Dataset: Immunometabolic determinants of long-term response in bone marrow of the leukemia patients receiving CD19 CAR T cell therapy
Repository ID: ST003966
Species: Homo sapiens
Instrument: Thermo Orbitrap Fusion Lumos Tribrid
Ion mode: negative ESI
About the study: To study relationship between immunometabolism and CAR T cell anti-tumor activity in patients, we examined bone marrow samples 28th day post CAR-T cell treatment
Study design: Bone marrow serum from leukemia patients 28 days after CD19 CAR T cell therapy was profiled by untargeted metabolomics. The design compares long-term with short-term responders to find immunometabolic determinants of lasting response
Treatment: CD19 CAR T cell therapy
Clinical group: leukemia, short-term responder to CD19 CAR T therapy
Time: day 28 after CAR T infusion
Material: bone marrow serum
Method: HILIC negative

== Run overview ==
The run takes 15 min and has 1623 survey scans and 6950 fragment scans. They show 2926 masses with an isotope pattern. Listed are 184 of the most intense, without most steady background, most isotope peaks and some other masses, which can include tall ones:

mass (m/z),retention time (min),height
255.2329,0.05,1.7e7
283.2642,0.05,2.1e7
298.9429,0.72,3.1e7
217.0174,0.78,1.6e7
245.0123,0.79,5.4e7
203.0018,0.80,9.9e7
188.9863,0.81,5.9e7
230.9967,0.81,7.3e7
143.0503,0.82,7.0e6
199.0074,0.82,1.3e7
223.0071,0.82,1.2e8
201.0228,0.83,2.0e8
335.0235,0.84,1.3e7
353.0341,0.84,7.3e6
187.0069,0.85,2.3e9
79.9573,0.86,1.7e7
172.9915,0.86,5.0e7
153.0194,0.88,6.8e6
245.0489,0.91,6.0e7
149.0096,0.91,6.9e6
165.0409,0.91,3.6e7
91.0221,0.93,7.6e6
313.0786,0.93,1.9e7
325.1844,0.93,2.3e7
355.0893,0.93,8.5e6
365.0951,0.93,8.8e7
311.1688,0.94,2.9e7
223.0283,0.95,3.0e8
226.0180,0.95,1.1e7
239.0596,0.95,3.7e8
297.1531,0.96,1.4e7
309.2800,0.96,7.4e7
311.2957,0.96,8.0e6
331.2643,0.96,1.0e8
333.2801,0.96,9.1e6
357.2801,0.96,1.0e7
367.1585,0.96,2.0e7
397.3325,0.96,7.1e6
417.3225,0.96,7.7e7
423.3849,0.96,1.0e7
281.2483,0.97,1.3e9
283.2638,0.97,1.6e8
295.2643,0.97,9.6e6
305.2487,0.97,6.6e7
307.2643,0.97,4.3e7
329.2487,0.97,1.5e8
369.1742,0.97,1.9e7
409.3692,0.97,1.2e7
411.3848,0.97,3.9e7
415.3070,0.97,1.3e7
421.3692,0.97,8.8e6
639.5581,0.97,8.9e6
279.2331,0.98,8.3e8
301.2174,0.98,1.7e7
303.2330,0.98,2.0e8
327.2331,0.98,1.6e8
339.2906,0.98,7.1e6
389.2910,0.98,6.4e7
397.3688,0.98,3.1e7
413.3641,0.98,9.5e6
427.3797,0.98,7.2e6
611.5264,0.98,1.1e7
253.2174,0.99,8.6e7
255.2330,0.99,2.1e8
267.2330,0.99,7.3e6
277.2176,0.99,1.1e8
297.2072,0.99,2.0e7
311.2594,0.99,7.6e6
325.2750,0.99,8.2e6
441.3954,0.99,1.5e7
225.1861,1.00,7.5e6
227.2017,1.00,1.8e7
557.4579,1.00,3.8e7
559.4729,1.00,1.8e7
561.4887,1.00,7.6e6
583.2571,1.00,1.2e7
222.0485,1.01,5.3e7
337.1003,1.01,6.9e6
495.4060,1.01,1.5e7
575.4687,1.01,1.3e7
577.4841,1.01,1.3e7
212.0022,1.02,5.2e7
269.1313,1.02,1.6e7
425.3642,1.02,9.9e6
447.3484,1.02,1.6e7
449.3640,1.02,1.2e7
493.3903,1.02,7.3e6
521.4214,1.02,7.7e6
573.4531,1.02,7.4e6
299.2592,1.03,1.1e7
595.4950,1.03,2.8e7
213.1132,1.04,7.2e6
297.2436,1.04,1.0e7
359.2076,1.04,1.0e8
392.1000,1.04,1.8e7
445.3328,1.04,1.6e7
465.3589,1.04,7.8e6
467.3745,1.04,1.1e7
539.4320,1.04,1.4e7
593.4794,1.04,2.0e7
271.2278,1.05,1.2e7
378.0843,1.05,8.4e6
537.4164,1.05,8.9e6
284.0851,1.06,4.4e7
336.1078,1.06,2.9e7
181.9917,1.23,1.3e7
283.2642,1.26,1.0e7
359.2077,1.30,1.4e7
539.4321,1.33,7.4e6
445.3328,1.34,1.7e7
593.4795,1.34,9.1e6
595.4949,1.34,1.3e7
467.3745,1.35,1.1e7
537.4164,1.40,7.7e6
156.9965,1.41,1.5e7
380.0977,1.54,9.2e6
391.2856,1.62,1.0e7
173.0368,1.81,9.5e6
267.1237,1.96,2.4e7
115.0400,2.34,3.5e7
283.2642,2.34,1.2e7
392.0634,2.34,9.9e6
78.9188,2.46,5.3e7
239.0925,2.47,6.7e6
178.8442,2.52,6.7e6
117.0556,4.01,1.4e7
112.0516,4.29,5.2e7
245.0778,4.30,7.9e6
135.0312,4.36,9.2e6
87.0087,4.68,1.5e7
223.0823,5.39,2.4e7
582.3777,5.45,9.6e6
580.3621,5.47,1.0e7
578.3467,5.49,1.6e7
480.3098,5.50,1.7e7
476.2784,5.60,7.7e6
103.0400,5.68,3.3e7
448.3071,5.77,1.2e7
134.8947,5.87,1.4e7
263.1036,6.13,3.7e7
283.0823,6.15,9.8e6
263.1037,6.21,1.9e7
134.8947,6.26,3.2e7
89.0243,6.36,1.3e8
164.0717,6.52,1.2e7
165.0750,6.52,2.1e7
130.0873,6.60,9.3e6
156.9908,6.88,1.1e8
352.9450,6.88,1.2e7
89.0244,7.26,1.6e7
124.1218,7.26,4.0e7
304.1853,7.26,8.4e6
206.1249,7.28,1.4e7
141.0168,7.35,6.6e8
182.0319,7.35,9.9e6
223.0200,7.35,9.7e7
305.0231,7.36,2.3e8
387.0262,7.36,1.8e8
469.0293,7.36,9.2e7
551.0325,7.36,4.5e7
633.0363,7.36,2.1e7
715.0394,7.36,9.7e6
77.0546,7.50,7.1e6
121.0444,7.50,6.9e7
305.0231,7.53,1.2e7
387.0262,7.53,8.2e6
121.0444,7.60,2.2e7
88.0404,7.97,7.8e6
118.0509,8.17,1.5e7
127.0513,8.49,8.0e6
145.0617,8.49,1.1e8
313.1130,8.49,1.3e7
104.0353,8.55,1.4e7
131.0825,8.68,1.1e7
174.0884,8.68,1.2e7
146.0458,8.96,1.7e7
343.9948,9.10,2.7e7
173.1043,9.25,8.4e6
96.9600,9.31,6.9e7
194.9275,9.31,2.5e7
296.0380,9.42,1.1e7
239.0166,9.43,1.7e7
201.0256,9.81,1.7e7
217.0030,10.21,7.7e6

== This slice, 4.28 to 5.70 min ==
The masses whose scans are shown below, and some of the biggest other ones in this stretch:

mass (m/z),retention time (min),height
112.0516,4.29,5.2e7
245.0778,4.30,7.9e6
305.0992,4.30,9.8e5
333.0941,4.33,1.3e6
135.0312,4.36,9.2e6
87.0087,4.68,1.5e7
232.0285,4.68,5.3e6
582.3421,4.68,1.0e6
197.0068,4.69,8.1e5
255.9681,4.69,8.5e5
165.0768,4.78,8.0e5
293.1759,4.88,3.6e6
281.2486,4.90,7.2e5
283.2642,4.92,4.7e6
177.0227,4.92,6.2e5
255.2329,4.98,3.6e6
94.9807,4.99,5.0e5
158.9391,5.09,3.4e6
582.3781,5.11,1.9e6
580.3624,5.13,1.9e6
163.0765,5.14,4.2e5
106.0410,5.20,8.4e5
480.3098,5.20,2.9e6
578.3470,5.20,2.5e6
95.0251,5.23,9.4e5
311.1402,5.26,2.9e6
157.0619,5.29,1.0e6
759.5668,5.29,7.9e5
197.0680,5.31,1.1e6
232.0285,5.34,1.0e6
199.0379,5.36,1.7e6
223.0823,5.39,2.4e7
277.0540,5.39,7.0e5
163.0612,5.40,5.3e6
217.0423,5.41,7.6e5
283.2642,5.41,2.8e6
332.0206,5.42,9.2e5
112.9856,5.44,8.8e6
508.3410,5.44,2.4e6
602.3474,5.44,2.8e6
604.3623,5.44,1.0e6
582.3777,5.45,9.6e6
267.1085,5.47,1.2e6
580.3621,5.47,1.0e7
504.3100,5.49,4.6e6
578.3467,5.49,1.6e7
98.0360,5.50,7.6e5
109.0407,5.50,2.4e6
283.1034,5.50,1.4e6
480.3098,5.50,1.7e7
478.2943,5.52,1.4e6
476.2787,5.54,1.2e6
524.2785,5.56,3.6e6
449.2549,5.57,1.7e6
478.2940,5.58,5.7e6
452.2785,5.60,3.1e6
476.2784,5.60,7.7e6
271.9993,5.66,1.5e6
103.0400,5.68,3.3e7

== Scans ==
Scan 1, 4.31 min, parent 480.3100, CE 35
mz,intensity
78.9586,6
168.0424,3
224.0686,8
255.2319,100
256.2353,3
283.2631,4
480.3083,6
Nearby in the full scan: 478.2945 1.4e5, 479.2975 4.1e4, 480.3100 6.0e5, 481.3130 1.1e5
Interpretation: Ion C23H47NO7P-, likely [M-H]- of C23H48NO7P; structure open. Estimated probability 0.99. Likely class: Glycerophospholipids.
Fragment ions: 78.9586: O3P- | 224.0686: C7H15NO5P- | 255.2319: C16H31O2- | 283.2631: C18H35O2- loss of C5H12NO5P | 480.3083: C23H47NO7P- (precursor)

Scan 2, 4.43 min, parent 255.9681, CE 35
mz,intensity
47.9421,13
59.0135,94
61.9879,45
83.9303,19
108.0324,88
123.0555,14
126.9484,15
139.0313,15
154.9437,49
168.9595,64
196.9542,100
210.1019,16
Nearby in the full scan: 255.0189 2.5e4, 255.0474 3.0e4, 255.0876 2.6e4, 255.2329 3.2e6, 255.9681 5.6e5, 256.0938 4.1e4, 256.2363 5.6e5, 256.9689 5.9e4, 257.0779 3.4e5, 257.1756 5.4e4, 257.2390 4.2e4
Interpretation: Reads as inorganic or metal-containing ion. Estimated probability 0.80. The spectrum may be mixed.

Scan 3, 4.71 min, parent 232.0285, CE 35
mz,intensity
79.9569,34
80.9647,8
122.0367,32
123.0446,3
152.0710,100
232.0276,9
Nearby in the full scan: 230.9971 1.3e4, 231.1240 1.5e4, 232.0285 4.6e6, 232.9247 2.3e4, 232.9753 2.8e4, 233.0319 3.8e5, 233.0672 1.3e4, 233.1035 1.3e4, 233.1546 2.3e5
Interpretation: Ion C8H10NO5S-, likely [M-H]- of C8H11NO5S; structure open. Estimated probability 1.00. Likely class: Organic sulfuric acids and derivatives.
Fragment ions: 80.9647: HO3S- loss of C8H9NO2 | 122.0367: C7H6O2-• | 152.0710: C8H10NO2- loss of SO3 | 232.0276: C8H10NO5S- (precursor)
Possible structures for C8H11NO5S [M-H]- (probability): dopamine 4-O-sulfate, NCCc1ccc(OS(=O)(=O)O)c(O)c1, p=8% | dopamine 3-O-sulfate, NCCc1ccc(O)c(OS(=O)(=O)O)c1, p=8% | none of these, p=84%

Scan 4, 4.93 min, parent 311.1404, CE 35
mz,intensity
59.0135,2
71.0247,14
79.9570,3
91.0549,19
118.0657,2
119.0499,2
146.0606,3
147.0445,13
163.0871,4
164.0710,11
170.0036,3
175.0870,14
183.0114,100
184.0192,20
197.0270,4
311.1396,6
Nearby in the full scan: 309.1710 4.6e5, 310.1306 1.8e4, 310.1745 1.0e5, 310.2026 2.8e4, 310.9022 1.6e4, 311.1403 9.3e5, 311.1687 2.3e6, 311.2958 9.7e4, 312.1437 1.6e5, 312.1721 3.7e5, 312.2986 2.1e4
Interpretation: Composition C18H19N2O3-; not identified further. The spectrum may be mixed.

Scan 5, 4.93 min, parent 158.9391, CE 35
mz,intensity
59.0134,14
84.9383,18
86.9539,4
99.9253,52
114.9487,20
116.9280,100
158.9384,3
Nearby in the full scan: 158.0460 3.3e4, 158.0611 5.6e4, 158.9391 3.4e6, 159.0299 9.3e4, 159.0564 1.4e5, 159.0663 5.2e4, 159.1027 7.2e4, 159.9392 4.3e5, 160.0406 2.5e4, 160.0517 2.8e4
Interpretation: Reads as inorganic or metal-containing ion. Estimated probability 0.80.

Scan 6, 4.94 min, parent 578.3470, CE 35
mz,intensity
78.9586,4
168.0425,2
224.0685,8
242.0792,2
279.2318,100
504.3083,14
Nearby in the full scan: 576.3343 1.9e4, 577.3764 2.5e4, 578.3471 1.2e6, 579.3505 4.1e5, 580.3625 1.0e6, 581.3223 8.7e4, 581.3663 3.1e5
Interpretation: Likely the lipid LPC 18:2 (C26H50NO7P, [M+CH3COO]-). Estimated probability 0.86.
Fragment ions: 224.0685: C7H15NO5P- | 279.2318: C18H31O2- | 504.3083: C25H47NO7P- loss of C3H6O2

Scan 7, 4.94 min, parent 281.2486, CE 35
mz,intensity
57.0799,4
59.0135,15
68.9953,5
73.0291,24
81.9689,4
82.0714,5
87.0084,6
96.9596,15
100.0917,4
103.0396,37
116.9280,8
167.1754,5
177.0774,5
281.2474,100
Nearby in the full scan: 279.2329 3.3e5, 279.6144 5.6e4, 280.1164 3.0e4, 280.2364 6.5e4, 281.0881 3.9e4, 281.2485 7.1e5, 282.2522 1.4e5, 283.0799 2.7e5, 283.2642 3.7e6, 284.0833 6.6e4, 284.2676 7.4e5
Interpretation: Tentative composition C18H33O2-. A better scan would help confirm this.

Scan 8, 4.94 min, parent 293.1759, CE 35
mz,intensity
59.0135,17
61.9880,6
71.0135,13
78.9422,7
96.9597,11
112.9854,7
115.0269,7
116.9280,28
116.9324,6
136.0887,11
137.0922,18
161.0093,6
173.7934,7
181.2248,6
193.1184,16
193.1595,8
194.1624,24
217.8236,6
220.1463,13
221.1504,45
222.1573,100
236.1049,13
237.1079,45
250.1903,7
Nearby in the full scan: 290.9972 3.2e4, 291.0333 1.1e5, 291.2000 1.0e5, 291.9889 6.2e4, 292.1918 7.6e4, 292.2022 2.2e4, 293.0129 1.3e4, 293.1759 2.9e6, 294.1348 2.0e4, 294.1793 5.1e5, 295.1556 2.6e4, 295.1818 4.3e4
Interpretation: Tentative composition C17H25O4-. Much of the strong signal is not assigned to this ion.

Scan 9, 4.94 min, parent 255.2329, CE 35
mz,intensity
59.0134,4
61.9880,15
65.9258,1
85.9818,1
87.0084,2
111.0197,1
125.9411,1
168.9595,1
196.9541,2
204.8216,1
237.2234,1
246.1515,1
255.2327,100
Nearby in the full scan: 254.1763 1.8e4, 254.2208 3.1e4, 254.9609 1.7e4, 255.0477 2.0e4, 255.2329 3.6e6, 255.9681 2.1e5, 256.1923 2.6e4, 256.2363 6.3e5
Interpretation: Tentative composition C16H31O2-. Possibly formed in the source.

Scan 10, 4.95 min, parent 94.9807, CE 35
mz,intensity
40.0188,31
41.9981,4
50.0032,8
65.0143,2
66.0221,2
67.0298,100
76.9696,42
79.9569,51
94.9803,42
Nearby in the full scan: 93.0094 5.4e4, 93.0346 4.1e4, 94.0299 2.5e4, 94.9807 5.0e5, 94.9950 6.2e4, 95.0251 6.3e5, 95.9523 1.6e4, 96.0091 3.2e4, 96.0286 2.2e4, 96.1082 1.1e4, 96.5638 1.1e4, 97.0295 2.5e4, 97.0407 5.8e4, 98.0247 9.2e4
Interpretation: Composition CH3O3S-; not identified further. Possibly formed in the source. The spectrum may be mixed.

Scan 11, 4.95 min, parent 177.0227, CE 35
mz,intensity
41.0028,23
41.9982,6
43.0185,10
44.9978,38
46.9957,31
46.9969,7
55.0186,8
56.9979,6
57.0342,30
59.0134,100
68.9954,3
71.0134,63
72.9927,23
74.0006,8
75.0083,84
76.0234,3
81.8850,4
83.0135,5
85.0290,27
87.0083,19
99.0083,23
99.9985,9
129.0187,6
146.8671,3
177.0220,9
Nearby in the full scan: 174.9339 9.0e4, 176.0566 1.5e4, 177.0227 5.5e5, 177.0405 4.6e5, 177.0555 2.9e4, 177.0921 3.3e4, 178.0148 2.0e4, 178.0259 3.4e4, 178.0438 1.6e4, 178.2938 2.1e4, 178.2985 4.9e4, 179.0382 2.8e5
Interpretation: Ion C6H9O4S-, likely [M-H]- of C6H10O4S; structure open. Estimated probability 0.91. Likely class: Organooxygen compounds.
Fragment ions: 41.0028: C2HO- loss of C4H8O3S | 43.0185: C2H3O- loss of C4H6O3S | 44.9978: CHO2- loss of C5H8O2S | 46.9957: CH3S- loss of C5H6O4 | 55.0186: C3H3O- loss of C3H6O3S | 56.9979: C2HO2- loss of C4H8O2S | 57.0342: C3H5O- loss of C3H4O3S | 59.0134: C2H3O2- loss of C4H6O2S | 71.0134: C3H3O2- loss of C3H6O2S | 72.9927: C2HO3- loss of C4H8OS | 75.0083: C2H3O3- loss of C4H6OS | 83.0135: C4H3O2- loss of C2H6O2S | 85.0290: C4H5O2- loss of C2H4O2S | 87.0083: C3H3O3- loss of C3H6OS | 99.0083: C4H3O3- loss of C2H6OS | 129.0187: C5H5O4- loss of CH4S | 177.0220: C6H9O4S- (precursor)
Possible structures for C6H10O4S [M-H]- (probability): 2,3-dihydroxy-5-methylthio-4-pentenoic acid, CSC=CC(O)C(O)C(=O)O, p=13% | CSCC1OC(=O)C(O)C1O (in silico), p=10% | 3-hydroxy-5-methylsulfanyloxolane-2-carboxylic acid, CSC1CC(O)C(C(=O)O)O1, p=4% | none of these, p=73%

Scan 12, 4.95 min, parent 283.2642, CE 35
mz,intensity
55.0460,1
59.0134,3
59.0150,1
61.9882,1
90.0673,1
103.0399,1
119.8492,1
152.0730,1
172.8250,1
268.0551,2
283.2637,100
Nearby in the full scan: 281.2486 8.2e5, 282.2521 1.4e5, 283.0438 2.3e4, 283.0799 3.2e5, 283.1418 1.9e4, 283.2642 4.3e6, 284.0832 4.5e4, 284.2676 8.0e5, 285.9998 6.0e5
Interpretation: Composition C18H35O2-; not identified further. Possibly formed in the source.

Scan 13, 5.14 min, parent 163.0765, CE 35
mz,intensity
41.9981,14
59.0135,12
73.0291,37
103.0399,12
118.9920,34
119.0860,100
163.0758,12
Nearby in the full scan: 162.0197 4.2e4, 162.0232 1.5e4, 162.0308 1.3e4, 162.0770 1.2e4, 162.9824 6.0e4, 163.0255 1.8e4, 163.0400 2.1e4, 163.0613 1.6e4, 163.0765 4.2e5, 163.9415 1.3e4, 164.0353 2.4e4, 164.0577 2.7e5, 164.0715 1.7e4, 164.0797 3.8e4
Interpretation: Ion C10H11O2-, likely [M-H]- of C10H12O2; structure open. Estimated probability 1.00. Likely class: Benzene and substituted derivatives.
Fragment ions: 59.0135: C2H3O2- loss of C8H8 | 73.0291: C3H5O2- loss of C7H6 | 119.0860: C9H11- loss of CO2 | 163.0758: C10H11O2- (precursor)
Possible structures for C10H12O2 [M-H]- (probability): 2-phenylbutyric acid, CCC(C(=O)O)c1ccccc1, p=25% | 2,4,6-trimethylbenzoic acid, Cc1cc(C)c(C(=O)O)c(C)c1, p=7% | CC(C)(C(=O)O)c1ccccc1, p=3% | none of these, p=65%

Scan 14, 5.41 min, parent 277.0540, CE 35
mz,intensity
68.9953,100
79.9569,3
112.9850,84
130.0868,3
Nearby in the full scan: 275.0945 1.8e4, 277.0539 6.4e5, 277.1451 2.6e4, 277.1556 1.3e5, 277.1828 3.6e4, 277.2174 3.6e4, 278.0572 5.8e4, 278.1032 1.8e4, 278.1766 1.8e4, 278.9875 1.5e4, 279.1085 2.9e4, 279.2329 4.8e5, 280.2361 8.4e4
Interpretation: Ion C8H12F3O7-, likely [M+CF3COO]- of C6H12O5; structure open. Estimated probability 0.93. Likely class: Organooxygen compounds. This ion alone may not settle the call.
Fragment ions: 68.9953: CF3- | 112.9850: C2F3O2- loss of C6H12O5

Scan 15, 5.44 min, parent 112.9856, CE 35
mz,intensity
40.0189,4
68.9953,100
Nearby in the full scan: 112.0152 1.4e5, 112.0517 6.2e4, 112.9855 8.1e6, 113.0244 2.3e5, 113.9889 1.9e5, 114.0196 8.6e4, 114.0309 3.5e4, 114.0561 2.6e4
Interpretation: Tentatively Trifluoroacetic acid, O=C(O)C(F)(F)F or a related isomer (C2HF3O2, [M-H]-). Estimated probability 0.52. Likely class: Carboxylic acids and derivatives.
Fragment ions: 68.9953: CF3- loss of CO2
Possible structures for C2HF3O2 [M-H]- (probability): Trifluoroacetic acid, O=C(O)C(F)(F)F, p=49% | none of these, p=51%

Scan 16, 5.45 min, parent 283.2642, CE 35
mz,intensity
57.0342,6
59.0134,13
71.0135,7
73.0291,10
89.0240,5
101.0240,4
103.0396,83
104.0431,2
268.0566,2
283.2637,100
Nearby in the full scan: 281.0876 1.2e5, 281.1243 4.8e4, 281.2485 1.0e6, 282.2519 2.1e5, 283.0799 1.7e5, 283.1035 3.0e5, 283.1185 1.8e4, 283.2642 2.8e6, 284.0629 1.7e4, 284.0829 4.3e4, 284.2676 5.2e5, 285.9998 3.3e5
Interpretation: Tentative composition C18H35O2-.

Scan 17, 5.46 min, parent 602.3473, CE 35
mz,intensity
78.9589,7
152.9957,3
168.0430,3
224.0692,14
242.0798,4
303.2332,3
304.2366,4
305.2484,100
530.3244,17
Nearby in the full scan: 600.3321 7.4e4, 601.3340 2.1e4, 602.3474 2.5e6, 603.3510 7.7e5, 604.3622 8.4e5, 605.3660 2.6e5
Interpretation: Likely the lipid LPC 20:4 (C28H50NO7P, [M+CH3COO]-). A better scan would help confirm this. Estimated probability 0.76.
Fragment ions: 78.9589: O3P- | 224.0692: C7H15NO5P-

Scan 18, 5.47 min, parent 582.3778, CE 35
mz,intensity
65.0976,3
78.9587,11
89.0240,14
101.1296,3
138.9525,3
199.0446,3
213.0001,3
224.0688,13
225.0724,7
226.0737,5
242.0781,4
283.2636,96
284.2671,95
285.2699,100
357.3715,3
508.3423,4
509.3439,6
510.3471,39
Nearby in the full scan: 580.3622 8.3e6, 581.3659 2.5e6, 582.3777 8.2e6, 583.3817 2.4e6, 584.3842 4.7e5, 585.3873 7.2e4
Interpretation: Ion C28H57NO9P-, likely [M+CH3COO]- of C26H54NO7P; structure open. Estimated probability 0.73. Likely class: Glycerophospholipids.
Fragment ions: 78.9587: O3P- | 89.0240: C3H5O3- | 224.0688: C7H15NO5P- | 283.2636: C18H35O2-

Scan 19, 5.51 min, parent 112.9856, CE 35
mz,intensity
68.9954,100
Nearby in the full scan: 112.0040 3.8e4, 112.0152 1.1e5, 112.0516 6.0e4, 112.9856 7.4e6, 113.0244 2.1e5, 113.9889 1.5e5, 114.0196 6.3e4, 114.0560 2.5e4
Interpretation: [M-H]- of C2HF3O2, probably Trifluoroacetic acid, O=C(O)C(F)(F)F. Estimated probability 0.76. Likely class: Carboxylic acids and derivatives.
Fragment ions: 68.9954: CF3- loss of CO2
Possible structures for C2HF3O2 [M-H]- (probability): Trifluoroacetic acid, O=C(O)C(F)(F)F, p=76% | none of these, p=24%

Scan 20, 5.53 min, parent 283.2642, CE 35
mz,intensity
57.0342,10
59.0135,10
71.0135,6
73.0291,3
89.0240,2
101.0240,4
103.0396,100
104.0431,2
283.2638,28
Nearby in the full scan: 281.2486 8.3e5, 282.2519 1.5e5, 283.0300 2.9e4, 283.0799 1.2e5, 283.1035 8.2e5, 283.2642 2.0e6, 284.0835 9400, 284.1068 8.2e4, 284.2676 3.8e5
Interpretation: Tentative composition C18H35O2-. Much of the strong signal is not assigned to this ion.

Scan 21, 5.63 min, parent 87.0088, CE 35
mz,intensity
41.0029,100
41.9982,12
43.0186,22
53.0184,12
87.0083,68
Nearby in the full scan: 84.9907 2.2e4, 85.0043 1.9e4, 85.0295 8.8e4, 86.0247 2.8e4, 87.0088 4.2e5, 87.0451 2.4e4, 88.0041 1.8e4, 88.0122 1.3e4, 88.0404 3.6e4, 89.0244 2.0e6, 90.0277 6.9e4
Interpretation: Composition C3H3O3-; not identified further. Estimated probability 1.00.
Fragment ions: 41.0029: C2HO- loss of CH2O2 | 43.0186: C2H3O- loss of CO2 | 87.0083: C3H3O3- (precursor)

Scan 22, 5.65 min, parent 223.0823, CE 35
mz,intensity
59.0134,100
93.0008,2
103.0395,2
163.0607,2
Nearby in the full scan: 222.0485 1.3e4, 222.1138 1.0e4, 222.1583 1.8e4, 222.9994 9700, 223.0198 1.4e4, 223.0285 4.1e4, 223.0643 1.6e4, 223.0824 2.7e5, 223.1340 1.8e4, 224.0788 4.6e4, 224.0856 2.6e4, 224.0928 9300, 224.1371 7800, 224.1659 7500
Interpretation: This mass peaks at the same time as that of scan 14, and the two masses fit one molecule, C6H12O5, as [M+CF3COO]- there and [M+CH3COO]- here. The ion is then C8H15O7-.
Fragment ions: 59.0134: C2H3O2- loss of C6H12O5

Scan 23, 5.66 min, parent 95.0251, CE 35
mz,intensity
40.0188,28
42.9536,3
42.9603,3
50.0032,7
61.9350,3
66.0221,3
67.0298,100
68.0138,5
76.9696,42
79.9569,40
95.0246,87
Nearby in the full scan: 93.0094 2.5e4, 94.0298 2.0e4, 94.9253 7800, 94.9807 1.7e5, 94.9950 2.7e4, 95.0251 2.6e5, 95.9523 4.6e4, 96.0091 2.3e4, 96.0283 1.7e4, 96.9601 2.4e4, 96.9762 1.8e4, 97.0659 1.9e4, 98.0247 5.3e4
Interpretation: Ion C4H3N2O-, likely [M-H]- of C4H4N2O; structure open. Estimated probability 0.99.
Fragment ions: 40.0188: C2H2N- loss of C2HNO | 50.0032: C3N- loss of CH3NO | 67.0298: C3H3N2- loss of CO | 68.0138: C3H2NO- loss of HCN | 95.0246: C4H3N2O- (precursor)
Possible structures for C4H4N2O [M-H]- (probability): 1H-imidazole-5-carbaldehyde, O=Cc1cnc[nH]1, p=24% | 2-Hydroxypyrazine, O=c1cncc[nH]1, p=3% | none of these, p=73%

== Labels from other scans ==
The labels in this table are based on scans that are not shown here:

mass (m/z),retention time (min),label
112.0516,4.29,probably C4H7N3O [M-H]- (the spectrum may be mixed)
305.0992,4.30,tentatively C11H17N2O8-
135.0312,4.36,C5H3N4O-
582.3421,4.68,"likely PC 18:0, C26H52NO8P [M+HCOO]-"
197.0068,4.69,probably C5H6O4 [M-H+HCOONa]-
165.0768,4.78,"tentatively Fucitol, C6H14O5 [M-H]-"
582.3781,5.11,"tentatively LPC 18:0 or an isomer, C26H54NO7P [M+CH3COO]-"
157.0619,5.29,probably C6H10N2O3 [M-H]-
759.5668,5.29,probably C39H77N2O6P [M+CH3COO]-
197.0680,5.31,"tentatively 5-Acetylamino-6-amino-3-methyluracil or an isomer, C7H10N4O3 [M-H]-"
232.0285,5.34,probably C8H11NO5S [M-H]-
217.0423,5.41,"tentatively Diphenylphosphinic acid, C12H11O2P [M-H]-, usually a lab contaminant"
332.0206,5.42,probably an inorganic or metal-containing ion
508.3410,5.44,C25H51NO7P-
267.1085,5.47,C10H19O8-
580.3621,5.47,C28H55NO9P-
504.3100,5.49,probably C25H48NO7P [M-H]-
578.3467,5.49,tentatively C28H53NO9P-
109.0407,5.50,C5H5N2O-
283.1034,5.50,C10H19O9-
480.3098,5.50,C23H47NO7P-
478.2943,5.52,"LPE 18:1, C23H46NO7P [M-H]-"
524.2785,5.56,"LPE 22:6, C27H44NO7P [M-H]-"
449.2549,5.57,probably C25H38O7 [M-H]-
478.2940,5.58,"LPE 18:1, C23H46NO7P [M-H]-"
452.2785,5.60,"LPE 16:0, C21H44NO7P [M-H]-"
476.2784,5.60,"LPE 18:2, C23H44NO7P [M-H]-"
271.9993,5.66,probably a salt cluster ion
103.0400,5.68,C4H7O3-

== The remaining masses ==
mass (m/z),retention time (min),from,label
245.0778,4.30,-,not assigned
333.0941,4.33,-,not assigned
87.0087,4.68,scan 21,C3H3O3-
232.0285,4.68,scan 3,probably C8H11NO5S [M-H]-
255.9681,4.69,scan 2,probably an inorganic or metal-containing ion
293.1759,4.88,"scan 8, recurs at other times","tentatively C17H25O4- (the spectrum may be mixed) (perhaps background, or a peak's tail)"
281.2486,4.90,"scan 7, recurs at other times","tentatively C18H33O2- (perhaps background, or a peak's tail)"
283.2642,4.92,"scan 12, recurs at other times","probably C18H35O2- (perhaps background, or a peak's tail)"
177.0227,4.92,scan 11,probably C6H10O4S [M-H]-
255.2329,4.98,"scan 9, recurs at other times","tentatively C16H31O2- (perhaps background, or a peak's tail)"
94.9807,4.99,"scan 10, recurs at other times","probably CH3O3S- (the spectrum may be mixed) (perhaps background, or a peak's tail)"
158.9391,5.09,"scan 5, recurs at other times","probably an inorganic or metal-containing ion (perhaps background, or a peak's tail)"
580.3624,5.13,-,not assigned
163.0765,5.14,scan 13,probably C10H12O2 [M-H]-
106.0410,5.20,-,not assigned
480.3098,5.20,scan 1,probably C23H48NO7P [M-H]-
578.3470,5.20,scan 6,"likely LPC 18:2, C26H50NO7P [M+CH3COO]-"
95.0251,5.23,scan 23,probably C4H4N2O [M-H]-
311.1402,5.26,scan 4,probably C18H19N2O3- (the spectrum may be mixed)
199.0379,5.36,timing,probably [M+Cl]- of the molecule that gives 277.0540 (C6H12O5)
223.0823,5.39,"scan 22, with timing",probably [M+CH3COO]- of the molecule that gives 277.0540 (C6H12O5)
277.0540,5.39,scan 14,probably C6H12O5 [M+CF3COO]-
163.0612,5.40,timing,probably [M-H]- of the molecule that gives 277.0540 (C6H12O5)
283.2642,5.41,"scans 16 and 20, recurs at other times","tentatively C18H35O2- (perhaps background, or a peak's tail)"
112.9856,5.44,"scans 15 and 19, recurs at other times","likely Trifluoroacetic acid, C2HF3O2 [M-H]-, usually a lab contaminant (perhaps background, or a peak's tail)"
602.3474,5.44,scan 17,"likely LPC 20:4, C28H50NO7P [M+CH3COO]-"
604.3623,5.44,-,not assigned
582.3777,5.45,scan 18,probably C26H54NO7P [M+CH3COO]-
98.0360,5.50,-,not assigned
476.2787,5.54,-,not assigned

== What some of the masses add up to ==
- At 5.39 min, 4 masses probably come from one molecule, C6H12O5: 277.0540 [M+CF3COO]-, 163.0612 [M-H]-, 223.0823 [M+CH3COO]- and 199.0379 [M+Cl]-.